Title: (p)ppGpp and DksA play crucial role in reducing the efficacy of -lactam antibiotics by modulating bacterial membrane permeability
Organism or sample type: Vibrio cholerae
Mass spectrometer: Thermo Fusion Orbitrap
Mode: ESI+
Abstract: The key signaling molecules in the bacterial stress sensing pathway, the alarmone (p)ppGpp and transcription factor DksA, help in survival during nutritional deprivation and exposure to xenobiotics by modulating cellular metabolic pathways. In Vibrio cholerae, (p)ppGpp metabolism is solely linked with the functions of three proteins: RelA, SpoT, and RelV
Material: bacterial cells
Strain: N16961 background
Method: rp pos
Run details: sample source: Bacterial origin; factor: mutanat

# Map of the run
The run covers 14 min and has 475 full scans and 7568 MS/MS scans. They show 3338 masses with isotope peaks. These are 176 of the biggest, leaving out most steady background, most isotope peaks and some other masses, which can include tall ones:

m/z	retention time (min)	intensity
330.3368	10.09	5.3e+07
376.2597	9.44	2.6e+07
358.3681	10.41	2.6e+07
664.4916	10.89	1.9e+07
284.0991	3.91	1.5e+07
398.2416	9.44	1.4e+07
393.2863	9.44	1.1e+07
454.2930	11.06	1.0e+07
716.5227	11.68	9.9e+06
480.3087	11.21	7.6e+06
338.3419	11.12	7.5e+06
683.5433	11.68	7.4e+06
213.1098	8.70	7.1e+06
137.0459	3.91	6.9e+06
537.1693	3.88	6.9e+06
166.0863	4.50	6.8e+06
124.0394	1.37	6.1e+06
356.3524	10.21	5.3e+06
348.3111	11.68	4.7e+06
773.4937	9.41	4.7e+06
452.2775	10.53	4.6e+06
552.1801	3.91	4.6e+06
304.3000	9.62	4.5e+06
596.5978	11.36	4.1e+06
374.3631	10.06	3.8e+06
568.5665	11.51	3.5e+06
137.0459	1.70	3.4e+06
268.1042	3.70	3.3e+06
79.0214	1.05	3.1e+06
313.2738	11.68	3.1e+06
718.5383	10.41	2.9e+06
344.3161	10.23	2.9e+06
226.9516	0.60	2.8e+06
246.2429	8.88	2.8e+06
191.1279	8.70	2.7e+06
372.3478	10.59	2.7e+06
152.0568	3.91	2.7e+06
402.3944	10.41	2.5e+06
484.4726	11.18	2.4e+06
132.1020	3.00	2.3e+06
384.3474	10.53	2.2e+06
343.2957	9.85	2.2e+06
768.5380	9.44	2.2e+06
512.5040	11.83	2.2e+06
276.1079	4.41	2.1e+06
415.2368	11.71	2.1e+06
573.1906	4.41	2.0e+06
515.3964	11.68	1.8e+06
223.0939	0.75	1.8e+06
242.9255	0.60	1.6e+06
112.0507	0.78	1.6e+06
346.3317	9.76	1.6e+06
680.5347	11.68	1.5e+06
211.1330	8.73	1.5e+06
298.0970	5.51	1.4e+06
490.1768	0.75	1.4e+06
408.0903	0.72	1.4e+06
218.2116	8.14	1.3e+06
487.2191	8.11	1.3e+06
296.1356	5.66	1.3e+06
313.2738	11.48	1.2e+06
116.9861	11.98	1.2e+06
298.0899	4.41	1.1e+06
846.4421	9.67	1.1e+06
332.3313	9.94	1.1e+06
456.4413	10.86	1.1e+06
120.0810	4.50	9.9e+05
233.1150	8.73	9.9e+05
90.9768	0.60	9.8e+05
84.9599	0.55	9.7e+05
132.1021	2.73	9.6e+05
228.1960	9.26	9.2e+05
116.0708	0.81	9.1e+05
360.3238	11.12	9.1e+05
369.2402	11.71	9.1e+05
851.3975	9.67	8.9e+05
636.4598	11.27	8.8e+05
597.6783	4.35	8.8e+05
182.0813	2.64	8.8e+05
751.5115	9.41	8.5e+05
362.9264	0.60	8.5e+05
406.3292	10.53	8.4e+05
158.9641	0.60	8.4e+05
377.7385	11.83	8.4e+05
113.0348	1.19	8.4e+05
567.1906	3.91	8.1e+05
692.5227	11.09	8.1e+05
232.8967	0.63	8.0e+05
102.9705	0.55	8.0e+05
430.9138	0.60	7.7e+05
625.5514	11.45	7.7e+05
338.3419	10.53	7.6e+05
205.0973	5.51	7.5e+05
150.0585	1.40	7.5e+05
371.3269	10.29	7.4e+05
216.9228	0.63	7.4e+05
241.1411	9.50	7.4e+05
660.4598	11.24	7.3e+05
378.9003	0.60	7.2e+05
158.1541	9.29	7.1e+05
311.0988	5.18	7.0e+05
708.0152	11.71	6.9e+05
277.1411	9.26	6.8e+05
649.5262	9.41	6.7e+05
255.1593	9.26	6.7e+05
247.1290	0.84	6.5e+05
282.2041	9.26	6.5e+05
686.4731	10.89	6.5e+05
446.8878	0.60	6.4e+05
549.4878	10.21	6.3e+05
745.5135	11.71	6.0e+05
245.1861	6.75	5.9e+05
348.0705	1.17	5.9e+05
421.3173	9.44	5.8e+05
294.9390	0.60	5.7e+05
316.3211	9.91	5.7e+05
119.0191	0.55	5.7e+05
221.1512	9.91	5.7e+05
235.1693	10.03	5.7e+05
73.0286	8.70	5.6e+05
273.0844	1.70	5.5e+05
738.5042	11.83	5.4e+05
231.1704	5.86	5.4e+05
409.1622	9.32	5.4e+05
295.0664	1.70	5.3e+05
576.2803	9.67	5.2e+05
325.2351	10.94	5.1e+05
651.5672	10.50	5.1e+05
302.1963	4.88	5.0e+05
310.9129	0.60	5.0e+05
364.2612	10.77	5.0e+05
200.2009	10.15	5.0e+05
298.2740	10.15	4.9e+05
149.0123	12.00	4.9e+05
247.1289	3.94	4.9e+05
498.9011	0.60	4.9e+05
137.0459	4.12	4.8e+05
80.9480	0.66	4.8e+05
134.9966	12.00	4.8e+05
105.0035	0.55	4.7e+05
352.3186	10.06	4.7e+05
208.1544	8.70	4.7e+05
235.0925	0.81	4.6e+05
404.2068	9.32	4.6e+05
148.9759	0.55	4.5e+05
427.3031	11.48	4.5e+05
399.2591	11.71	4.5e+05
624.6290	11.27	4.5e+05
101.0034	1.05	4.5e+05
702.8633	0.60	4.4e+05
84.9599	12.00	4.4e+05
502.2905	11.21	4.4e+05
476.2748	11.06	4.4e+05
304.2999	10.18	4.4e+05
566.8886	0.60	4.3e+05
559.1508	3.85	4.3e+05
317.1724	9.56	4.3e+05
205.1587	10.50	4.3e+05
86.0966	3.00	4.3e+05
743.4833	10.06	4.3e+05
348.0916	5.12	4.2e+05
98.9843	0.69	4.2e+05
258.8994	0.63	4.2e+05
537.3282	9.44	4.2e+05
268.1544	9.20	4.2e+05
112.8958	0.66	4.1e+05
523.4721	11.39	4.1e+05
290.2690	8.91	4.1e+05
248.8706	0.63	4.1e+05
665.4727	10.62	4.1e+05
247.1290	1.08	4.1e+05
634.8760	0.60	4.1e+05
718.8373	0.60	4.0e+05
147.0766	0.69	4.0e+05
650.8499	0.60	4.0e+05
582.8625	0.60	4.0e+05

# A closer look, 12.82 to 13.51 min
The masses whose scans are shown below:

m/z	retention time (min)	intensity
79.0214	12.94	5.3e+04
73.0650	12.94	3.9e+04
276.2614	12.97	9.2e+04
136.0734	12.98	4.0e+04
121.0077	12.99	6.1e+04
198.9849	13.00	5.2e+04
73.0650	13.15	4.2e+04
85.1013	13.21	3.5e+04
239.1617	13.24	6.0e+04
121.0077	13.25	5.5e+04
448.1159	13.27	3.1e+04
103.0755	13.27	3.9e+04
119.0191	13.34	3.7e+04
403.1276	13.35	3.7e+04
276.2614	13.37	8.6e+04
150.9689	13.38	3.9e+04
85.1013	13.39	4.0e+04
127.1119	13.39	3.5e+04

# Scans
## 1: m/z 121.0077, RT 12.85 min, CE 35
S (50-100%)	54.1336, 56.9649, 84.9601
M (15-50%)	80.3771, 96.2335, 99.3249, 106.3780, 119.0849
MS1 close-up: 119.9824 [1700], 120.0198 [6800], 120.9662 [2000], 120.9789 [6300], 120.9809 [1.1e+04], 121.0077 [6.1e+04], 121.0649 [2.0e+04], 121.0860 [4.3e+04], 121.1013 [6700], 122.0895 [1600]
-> Likely inorganic or metal-containing ion. Estimated probability 0.80. The spectrum may be mixed.

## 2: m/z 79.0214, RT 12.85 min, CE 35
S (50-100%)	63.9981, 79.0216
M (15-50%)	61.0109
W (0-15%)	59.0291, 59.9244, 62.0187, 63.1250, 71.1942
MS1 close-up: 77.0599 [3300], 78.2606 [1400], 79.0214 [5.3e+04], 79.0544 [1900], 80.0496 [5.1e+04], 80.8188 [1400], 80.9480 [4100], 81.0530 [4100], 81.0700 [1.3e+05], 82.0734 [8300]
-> C2H6OS, seen as [M+H]+; assigned to Dimethyl sulfoxide, C[S+](C)[O-]. Estimated probability 0.90.
Peaks:
61.0109 = C2H5S+
79.0216 = C2H7OS+ (precursor)
Candidates for C2H6OS [M+H]+, with the chance of each:
Dimethyl sulfoxide, C[S+](C)[O-] (90%)
other (10%)

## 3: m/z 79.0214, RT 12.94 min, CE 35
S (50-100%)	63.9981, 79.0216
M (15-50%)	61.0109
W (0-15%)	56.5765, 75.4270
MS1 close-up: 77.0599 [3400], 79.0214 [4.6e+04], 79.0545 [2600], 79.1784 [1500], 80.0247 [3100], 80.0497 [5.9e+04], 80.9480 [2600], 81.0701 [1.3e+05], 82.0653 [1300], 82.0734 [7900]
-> C2H6OS, seen as [M+H]+; assigned to Dimethyl sulfoxide, C[S+](C)[O-]. Estimated probability 0.90.
Peaks:
61.0109 = C2H5S+
79.0216 = C2H7OS+ (precursor)
Candidates for C2H6OS [M+H]+, with the chance of each:
Dimethyl sulfoxide, C[S+](C)[O-] (90%)
other (10%)

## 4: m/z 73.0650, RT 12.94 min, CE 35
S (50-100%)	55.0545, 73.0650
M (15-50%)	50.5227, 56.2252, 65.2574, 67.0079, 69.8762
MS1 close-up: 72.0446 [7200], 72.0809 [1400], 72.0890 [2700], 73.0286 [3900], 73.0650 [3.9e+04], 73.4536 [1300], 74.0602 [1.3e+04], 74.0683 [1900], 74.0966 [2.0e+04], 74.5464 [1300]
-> The ion is C4H9O+. A better scan would help confirm this. Much of the strong signal is not assigned to this ion.

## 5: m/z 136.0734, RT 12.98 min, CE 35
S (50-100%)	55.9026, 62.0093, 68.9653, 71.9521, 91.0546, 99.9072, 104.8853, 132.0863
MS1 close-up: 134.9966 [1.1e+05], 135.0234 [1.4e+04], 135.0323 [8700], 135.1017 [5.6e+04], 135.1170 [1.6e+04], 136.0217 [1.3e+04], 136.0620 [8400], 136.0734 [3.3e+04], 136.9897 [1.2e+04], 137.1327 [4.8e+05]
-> The ion is C6H11NNaO+. Another ion of the same compound would help confirm this. Much of the strong signal is not assigned to this ion.

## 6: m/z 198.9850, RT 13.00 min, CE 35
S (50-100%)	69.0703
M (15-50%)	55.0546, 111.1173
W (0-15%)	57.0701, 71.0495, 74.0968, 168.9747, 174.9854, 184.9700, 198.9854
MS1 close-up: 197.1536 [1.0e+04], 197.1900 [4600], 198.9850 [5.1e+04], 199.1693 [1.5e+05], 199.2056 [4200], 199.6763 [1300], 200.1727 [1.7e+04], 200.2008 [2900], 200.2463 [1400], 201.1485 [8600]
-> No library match. Formula: undetermined. The spectrum may be mixed.

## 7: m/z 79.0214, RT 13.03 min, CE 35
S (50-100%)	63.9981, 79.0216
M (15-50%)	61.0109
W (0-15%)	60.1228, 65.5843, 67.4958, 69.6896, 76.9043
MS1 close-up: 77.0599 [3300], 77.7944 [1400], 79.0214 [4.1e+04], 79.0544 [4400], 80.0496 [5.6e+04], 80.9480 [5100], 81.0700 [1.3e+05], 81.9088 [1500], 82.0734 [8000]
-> Tentatively Dimethyl sulfoxide, C[S+](C)[O-] or a related isomer (C2H6OS, [M+H]+). Estimated probability 0.52.
Peaks:
61.0109 = C2H5S+
79.0216 = C2H7OS+ (precursor)
Candidates for C2H6OS [M+H]+, with the chance of each:
Dimethyl sulfoxide, C[S+](C)[O-] (41%)
2-Mercaptoethanol, OCCS (13%)
1-sulfanylethanol, CC(O)S (7%)
other (39%)

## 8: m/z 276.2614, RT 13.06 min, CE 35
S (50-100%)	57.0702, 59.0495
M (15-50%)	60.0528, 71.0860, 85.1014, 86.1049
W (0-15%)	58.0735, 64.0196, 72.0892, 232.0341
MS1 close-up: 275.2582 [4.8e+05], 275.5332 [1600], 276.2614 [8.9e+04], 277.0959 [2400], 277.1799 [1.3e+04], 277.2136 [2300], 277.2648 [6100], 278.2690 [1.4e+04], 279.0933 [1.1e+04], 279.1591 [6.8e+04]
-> Ion C16H35O3+, likely [M+H]+ of C16H34O3; structure open. The selected precursor is its M+1 isotope peak. Estimated probability 0.92.

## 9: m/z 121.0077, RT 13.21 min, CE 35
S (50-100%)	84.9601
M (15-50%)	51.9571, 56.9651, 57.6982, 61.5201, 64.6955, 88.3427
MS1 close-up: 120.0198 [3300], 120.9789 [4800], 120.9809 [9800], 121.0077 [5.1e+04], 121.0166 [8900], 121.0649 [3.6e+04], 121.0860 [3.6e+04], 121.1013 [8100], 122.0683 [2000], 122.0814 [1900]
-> Likely inorganic or metal-containing ion. A better scan would help confirm this. Estimated probability 0.78. The spectrum may be mixed.

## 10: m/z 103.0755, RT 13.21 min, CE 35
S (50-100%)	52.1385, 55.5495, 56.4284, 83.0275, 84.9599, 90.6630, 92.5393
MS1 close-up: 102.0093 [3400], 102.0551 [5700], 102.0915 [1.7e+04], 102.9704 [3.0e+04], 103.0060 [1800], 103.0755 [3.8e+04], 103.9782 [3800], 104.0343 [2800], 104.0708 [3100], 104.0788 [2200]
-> Ion formula probably C5H11O2+. A better scan would help confirm this. Much of the strong signal is not assigned to this ion.

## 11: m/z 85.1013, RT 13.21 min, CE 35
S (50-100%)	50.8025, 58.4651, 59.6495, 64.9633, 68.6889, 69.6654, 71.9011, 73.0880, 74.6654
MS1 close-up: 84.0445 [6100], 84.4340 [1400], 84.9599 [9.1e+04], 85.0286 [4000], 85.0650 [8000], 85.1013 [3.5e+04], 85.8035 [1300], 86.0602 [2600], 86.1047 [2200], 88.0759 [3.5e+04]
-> Ion formula probably C6H13+. Much of the strong signal is not assigned to this ion. The spectrum may be mixed.

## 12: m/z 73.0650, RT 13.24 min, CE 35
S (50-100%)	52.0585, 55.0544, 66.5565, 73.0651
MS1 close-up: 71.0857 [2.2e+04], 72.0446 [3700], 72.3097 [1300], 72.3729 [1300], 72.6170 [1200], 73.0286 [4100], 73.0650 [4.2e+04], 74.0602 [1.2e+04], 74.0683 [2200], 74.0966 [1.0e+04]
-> The ion is C4H9O+. A better scan would help confirm this.

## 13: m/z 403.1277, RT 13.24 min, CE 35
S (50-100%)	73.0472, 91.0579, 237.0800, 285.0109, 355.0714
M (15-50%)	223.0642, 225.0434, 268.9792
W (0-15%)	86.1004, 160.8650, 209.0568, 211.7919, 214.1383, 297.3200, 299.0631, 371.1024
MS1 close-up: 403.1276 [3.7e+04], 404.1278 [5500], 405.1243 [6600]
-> Likely siloxane background ion. Estimated probability 0.95.

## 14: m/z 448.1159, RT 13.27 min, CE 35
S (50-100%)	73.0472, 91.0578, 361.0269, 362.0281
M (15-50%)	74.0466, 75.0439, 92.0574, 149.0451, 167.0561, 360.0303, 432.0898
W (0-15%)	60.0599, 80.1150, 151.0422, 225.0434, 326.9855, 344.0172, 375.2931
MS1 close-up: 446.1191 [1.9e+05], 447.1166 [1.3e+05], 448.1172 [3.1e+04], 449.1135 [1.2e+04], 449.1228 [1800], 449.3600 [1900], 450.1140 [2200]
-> Likely metal adduct ion. Estimated probability 0.89.

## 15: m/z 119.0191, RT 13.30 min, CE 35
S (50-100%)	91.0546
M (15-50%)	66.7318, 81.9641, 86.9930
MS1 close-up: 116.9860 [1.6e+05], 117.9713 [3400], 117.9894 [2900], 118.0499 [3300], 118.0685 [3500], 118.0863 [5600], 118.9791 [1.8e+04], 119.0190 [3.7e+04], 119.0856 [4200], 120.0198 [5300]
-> Reads as magnesium adduct ion (MgC2H7O4+). A better scan would help confirm this. Estimated probability 0.73.

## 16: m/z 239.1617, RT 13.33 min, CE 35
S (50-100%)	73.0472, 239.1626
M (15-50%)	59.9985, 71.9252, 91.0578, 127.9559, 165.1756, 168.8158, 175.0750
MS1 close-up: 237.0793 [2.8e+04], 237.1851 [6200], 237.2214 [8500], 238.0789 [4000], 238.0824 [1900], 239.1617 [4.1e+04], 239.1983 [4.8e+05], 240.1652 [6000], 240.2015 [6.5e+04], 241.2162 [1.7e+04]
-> Likely siloxane background ion. A better scan would help confirm this. Estimated probability 0.93. The spectrum may be mixed.

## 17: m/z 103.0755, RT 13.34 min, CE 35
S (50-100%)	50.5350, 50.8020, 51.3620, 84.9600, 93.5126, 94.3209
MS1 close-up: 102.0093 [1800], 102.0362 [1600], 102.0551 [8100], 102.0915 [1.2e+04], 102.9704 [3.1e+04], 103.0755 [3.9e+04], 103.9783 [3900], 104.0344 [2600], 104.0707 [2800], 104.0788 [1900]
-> Ion formula probably C5H11O2+. A better scan would help confirm this. Much of the strong signal is not assigned to this ion.

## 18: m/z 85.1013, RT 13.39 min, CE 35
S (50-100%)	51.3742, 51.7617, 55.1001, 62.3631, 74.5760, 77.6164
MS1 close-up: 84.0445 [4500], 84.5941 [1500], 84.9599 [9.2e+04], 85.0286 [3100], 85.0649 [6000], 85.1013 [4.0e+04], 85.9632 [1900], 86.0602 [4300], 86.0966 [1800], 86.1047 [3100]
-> Ion formula probably C6H13+. A better scan would help confirm this. Much of the strong signal is not assigned to this ion. The spectrum may be mixed.

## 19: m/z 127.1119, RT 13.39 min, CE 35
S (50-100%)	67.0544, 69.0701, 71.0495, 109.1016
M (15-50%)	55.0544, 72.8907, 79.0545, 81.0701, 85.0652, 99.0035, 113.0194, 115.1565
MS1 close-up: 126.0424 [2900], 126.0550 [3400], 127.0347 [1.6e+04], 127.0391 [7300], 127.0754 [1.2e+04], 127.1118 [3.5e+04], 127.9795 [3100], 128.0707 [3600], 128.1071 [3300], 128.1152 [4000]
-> Ion C8H15O+, likely [M+H]+ of C8H14O; structure open. Estimated probability 0.89. The spectrum may be mixed.
Peaks:
55.0544 = C4H7+
67.0544 = C5H7+
69.0701 = C5H9+
71.0495 = C4H7O+
79.0545 = C6H7+
81.0701 = C6H9+
85.0652 = C5H9O+
109.1016 = C8H13+

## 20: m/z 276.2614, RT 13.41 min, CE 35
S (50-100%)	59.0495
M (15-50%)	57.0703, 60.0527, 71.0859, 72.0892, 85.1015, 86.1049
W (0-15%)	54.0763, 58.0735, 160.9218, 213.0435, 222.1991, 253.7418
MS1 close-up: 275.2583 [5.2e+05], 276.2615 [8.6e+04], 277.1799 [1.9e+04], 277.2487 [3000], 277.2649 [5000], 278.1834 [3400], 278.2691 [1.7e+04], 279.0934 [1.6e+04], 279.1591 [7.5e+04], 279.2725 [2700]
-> Ion C16H35O3+, likely [M+H]+ of C16H34O3; structure open. The selected precursor is its M+1 isotope peak. Estimated probability 0.92.

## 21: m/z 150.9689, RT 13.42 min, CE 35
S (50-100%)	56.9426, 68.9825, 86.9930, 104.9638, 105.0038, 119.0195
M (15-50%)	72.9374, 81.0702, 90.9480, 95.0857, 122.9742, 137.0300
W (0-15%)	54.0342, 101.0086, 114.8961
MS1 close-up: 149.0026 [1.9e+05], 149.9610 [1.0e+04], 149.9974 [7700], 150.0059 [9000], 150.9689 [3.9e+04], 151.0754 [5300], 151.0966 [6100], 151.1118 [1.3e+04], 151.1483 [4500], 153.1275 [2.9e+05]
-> Reads as iron adduct ion (FeC2H7O4+). Estimated probability 0.97.

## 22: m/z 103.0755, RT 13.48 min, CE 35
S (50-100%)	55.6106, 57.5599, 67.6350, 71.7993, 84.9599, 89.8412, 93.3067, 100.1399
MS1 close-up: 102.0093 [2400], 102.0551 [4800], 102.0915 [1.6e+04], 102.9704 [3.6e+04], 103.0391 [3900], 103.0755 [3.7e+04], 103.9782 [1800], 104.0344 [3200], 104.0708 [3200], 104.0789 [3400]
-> Ion formula probably C5H11O2+. A better scan would help confirm this. Much of the strong signal is not assigned to this ion. The spectrum may be mixed.

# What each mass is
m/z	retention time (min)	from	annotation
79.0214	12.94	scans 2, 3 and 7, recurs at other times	Dimethyl sulfoxide, C2H6OS [M+H]+, usually a lab contaminant (perhaps background, or a peak's tail)
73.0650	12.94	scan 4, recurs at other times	probably C4H9O+ (the spectrum may be mixed) (perhaps background, or a peak's tail)
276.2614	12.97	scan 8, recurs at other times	perhaps an isotope peak of C16H35O3+ (perhaps background, or a peak's tail)
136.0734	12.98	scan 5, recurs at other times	probably C6H11NNaO+ (the spectrum may be mixed) (perhaps background, or a peak's tail)
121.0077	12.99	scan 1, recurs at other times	probably an inorganic or metal-containing ion (perhaps background, or a peak's tail)
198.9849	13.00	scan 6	no label
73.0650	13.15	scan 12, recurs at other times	probably C4H9O+ (perhaps background, or a peak's tail)
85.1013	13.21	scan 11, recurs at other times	tentatively C6H13+ (the spectrum may be mixed) (perhaps background, or a peak's tail)
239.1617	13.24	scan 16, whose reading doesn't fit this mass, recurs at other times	no label (perhaps background, or a peak's tail)
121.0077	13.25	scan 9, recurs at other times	probably an inorganic or metal-containing ion (perhaps background, or a peak's tail)
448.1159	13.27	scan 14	probably a metal adduct ion
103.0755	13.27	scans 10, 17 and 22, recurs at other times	tentatively C5H11O2+ (the spectrum may be mixed) (perhaps background, or a peak's tail)
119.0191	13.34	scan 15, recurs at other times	probably a magnesium adduct ion (perhaps background, or a peak's tail)
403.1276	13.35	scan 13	probably a siloxane background ion
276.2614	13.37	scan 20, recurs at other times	perhaps an isotope peak of C16H35O3+ (perhaps background, or a peak's tail)
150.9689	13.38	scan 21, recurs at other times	probably an iron adduct ion (perhaps background, or a peak's tail)
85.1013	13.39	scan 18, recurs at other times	tentatively C6H13+ (the spectrum may be mixed) (perhaps background, or a peak's tail)
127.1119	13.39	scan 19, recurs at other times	probably C8H14O [M+H]+ (the spectrum may be mixed) (perhaps background, or a peak's tail)